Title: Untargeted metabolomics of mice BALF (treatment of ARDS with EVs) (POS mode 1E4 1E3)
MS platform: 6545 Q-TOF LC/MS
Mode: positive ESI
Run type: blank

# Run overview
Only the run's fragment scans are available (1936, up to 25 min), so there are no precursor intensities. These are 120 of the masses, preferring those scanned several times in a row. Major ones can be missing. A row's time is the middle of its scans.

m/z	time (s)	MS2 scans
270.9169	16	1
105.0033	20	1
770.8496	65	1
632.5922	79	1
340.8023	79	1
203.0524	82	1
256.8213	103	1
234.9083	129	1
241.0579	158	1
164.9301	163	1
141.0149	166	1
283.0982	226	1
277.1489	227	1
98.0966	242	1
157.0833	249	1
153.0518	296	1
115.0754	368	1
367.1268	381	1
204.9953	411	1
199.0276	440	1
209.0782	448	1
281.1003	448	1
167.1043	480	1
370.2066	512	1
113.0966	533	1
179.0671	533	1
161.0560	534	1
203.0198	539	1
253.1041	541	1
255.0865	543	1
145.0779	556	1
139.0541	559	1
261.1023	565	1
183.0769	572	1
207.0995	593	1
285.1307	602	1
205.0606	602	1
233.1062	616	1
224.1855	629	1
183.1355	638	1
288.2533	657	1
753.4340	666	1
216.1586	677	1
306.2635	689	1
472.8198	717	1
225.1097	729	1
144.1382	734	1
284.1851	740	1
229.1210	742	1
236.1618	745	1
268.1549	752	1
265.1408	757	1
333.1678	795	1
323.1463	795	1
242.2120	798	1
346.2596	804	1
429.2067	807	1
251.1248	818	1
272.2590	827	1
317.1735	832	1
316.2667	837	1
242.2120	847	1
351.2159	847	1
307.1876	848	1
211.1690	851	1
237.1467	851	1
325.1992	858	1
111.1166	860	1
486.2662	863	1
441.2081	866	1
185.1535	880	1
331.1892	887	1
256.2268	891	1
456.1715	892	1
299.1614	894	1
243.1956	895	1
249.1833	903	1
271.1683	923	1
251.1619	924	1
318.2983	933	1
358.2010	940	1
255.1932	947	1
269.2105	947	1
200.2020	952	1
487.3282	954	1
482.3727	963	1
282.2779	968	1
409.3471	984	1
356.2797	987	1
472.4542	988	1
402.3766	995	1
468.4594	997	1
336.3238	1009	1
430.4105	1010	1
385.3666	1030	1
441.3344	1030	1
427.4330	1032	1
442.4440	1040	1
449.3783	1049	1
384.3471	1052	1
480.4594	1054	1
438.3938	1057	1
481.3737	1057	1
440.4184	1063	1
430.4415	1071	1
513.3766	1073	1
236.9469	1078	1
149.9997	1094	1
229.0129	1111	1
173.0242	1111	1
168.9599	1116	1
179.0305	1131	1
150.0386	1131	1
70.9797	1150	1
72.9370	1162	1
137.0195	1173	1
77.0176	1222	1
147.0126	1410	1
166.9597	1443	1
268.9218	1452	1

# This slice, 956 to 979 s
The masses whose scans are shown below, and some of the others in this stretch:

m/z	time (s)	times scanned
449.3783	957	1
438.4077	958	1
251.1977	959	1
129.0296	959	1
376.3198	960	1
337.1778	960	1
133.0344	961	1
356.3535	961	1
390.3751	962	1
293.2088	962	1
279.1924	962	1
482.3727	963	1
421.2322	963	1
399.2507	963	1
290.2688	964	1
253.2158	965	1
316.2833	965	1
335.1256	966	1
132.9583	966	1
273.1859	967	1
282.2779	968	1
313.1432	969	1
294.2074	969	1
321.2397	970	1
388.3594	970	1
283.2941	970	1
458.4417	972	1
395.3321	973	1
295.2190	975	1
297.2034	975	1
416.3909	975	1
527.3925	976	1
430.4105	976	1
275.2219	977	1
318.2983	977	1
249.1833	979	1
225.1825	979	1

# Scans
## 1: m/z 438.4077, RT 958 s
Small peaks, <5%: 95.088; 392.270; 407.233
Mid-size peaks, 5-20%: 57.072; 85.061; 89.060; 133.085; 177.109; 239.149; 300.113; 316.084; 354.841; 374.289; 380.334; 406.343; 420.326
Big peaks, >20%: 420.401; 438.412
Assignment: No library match. Formula: undetermined.

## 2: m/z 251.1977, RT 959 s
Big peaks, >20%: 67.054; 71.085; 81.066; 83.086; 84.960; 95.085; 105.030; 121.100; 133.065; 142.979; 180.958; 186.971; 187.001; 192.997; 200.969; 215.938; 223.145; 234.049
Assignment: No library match. Formula: undetermined.

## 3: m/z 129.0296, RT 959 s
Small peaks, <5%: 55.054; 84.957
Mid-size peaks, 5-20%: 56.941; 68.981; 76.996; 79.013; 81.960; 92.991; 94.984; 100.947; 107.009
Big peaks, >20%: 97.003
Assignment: Best ion formula, uncertain: C4H5N2O3+. A better scan would help confirm this. (p = 0.69).
Possible structures for C4H4N2O3 [M+H]+ (probability):
  Barbituric acid, O=C1CC(=O)NC(=O)N1: 0.14
  other: 0.86
Peak formulas, by exact mass:
  97.003 C3HN2O2+ (loss of CH4O)

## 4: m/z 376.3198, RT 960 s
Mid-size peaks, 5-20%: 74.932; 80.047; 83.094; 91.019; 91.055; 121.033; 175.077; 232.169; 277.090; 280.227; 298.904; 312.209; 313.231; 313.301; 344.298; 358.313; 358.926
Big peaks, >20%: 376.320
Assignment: Best ion formula, uncertain: C22H43NNaO2+. This ion alone may not settle the call.

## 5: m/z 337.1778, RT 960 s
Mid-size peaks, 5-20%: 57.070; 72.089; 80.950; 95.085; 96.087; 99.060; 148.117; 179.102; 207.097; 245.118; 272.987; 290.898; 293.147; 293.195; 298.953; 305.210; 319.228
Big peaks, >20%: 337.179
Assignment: Ion formula C20H26NaO3+; adduct and structure open. This ion alone may not settle the call.

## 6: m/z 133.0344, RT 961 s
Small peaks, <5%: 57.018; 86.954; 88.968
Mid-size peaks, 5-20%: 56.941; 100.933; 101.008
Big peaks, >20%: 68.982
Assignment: Probably not a sample metabolite as such: magnesium adduct ion, MgC3H9O4+. (p = 0.74)

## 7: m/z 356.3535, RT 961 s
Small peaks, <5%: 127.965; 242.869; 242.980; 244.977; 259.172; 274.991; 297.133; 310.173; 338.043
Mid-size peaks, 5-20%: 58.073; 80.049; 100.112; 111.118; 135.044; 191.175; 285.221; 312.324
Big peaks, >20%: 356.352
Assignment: Best ion formula, uncertain: C22H46NO2+.

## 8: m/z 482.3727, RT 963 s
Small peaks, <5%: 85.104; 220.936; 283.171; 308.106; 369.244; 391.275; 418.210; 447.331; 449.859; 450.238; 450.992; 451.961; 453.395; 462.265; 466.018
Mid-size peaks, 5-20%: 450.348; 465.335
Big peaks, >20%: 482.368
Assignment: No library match. Formula: undetermined. Neutral losses: CH4O to 450.348, H2O + NH3 to 447.331.

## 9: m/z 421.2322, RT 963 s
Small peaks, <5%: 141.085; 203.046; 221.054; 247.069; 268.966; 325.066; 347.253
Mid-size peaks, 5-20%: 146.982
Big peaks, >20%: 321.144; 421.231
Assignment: Likely formula C18H39O7P ([M+Na]+, ion C18H39NaO7P+). (p = 0.98). Class: Organic phosphoric acids and derivatives.
Possible structures for C18H39O7P [M+Na]+ (probability):
  Tri(butoxyethyl)phosphate, CCCCOCCOP(=O)(OCCOCCCC)OCCOCCCC: 0.17
  other: 0.83
Peak formulas, by exact mass:
  146.982 C2H5NaO4P+
  221.054 C6H15NaO5P+
  247.069 C8H17NaO5P+ (loss of C10H22O2)
  321.144 C12H27NaO6P+ (loss of C6H12O)
  421.231 precursor

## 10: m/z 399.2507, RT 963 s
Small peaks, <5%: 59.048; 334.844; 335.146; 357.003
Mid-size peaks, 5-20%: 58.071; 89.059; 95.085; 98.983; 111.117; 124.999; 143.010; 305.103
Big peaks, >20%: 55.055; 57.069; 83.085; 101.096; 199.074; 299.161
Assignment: Elutes with scan 9, and the two masses fit one molecule, C18H39O7P, as [M+Na]+ there and [M+H]+ here. Tri(butoxyethyl)phosphate, CCCCOCCOP(=O)(OCCOCCCC)OCCOCCCC; C18H39O7P, [M+H]+. No standard was run. (p = 0.95). Class: Organic phosphoric acids and derivatives.
Possible structures for C18H39O7P [M+H]+ (probability):
  Tri(butoxyethyl)phosphate, CCCCOCCOP(=O)(OCCOCCCC)OCCOCCCC: 0.95
  other: 0.05
Peak formulas, by exact mass:
  55.055 C4H7+
  57.069 C4H9+ (piece *CCCC)
  59.048 C3H7O+
  83.085 C6H11+
  89.059 C4H9O2+
  95.085 C7H11+
  98.983 H4O4P+
  101.096 C6H13O+ (piece *CCOCCCC)
  111.117 C8H15+
  124.999 C2H6O4P+
  143.010 C2H8O5P+
  299.161 C12H28O6P+ (piece *OP(=O)(OCCOCCCC)OCCOCCCC)

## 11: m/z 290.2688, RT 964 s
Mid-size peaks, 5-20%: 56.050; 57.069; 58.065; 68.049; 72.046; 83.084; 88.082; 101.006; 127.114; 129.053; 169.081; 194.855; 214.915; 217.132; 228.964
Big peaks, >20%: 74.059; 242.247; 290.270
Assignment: Best ion formula, uncertain: C16H36NO3+. A better scan would help confirm this. (p = 0.84).
Peak formulas, by exact mass:
  56.050 C3H6N+
  57.069 C4H9+
  58.065 C3H8N+
  68.049 C4H6N+
  72.046 C3H6NO+
  74.059 C3H8NO+
  83.084 C6H11+
  242.247 C15H32NO+ (loss of CH4O2)
  290.270 precursor

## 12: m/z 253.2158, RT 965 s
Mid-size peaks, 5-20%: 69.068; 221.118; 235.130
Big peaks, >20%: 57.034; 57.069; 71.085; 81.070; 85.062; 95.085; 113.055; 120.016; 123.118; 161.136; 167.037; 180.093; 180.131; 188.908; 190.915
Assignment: Best ion formula, uncertain: C16H29O2+. Much of the strong signal is not assigned to this ion.

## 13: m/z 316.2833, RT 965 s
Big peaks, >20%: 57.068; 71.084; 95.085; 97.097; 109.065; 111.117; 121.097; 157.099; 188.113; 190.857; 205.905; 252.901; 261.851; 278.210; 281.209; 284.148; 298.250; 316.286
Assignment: Best ion formula, uncertain: C18H38NO3+. A better scan would help confirm this. Much of the strong signal is not assigned to this ion.

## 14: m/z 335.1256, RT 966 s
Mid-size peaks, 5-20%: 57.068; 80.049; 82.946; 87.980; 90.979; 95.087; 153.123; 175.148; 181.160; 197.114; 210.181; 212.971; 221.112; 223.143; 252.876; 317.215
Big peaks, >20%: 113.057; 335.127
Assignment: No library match. Formula: undetermined.

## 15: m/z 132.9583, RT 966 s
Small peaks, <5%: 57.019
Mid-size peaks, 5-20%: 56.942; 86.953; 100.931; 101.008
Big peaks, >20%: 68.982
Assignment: Reads as inorganic or metal-containing ion. (p = 0.80)

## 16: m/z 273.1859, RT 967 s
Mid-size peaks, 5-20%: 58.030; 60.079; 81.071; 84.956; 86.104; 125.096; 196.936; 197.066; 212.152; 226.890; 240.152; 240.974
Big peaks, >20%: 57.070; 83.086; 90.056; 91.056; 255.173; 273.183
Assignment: Best ion formula, uncertain: C18H25O2+.

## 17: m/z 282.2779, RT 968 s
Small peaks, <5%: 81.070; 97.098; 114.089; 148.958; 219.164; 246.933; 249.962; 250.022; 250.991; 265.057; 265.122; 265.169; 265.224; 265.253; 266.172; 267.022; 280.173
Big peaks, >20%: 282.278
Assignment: Ion formula C18H36NO+; adduct and structure open. A better scan would help confirm this.

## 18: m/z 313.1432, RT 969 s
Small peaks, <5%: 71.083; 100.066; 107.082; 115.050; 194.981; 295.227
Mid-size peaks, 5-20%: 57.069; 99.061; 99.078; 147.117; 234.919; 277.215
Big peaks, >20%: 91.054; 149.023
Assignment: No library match. Formula: undetermined.

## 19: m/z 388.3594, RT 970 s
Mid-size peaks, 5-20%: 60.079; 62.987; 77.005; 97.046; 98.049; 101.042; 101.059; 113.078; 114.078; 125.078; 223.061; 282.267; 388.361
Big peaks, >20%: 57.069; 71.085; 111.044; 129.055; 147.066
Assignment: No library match. Formula: undetermined.

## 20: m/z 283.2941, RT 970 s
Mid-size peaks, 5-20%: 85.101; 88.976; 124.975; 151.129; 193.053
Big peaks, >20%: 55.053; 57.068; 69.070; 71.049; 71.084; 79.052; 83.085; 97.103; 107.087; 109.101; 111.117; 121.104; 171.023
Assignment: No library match. Formula: undetermined.

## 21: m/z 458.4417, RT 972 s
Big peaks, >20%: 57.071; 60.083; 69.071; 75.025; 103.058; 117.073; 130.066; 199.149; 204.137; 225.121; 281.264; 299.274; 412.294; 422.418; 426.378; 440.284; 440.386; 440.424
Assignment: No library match. Formula: undetermined. Neutral losses: 2 H2O to 422.418.

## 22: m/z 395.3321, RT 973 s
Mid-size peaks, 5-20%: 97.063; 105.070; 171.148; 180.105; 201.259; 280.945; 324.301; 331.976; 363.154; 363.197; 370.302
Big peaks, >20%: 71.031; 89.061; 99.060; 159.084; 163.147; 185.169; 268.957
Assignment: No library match. Formula: undetermined.

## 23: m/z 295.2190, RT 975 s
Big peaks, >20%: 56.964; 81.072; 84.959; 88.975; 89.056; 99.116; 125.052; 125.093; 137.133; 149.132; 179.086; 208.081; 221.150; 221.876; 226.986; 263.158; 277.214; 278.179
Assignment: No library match. Formula: undetermined.

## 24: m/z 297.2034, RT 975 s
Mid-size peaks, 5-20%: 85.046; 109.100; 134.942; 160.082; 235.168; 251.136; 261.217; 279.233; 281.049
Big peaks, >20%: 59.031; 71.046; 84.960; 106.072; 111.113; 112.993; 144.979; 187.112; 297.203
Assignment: Ion formula C15H30NaO4+; adduct and structure open. This ion alone may not settle the call. Much of the strong signal is not assigned to this ion.

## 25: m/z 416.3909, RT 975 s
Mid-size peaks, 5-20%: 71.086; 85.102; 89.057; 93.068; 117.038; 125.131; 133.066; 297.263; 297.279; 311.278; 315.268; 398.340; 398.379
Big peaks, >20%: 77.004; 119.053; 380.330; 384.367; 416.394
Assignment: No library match. Formula: undetermined. Neutral losses: H2O to 398.379, CH4O to 384.367.

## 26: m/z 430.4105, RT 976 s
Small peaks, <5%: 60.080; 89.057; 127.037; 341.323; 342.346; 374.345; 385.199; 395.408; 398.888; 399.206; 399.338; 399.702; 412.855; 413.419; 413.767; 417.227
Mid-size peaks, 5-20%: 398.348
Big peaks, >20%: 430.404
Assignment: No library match. Formula: undetermined. Neutral losses: C4H8 to 374.345.

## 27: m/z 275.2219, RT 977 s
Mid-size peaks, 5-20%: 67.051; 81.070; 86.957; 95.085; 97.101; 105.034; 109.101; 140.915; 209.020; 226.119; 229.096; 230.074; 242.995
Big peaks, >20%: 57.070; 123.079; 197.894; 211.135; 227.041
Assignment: Probably MG 12:0, C15H30O4, as [M+H]+.

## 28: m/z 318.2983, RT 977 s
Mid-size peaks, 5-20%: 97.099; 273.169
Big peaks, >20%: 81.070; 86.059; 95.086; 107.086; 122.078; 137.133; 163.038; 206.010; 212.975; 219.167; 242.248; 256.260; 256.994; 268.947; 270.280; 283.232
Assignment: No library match. Formula: undetermined.

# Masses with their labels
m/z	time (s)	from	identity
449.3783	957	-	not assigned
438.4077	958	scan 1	not assigned
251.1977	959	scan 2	not assigned
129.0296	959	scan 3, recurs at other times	tentatively C4H5N2O3+ (perhaps background, or a peak's tail)
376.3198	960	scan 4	tentatively C22H43NNaO2+
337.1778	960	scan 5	probably C20H26NaO3+
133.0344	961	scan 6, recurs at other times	probably a magnesium adduct ion (perhaps background, or a peak's tail)
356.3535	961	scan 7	tentatively C22H46NO2+
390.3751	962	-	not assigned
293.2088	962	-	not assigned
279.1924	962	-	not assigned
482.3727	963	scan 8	not assigned
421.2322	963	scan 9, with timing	probably [M+Na]+ of the molecule that gives 399.2507 (Tri(butoxyethyl)phosphate), usually a lab contaminant
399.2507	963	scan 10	Tri(butoxyethyl)phosphate, C18H39O7P [M+H]+, usually a lab contaminant
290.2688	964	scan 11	tentatively C16H36NO3+
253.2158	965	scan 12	tentatively C16H29O2+ (the spectrum may be mixed)
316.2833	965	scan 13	tentatively C18H38NO3+ (the spectrum may be mixed)
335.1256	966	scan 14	not assigned
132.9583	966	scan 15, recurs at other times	probably an inorganic or metal-containing ion (perhaps background, or a peak's tail)
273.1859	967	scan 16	tentatively C18H25O2+
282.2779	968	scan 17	probably C18H36NO+
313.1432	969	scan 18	not assigned
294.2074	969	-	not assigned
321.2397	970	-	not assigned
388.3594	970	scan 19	not assigned
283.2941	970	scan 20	not assigned
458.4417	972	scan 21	not assigned
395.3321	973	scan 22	not assigned
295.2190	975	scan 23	not assigned
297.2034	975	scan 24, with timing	probably [M+Na]+ of the molecule that gives 275.2219 (likely MG 12:0)
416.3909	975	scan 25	not assigned
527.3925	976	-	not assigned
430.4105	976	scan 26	not assigned
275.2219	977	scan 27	likely MG 12:0, C15H30O4 [M+H]+
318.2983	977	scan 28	not assigned
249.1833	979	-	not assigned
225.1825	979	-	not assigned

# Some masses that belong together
- At 963 s, 2 masses probably come from one molecule, Tri(butoxyethyl)phosphate (C18H39O7P), usually a lab contaminant: 399.2507 [M+H]+ and 421.2322 [M+Na]+.
- At 977 s, 2 masses probably come from one molecule, likely MG 12:0 (C15H30O4): 275.2219 [M+H]+ and 297.2034 [M+Na]+.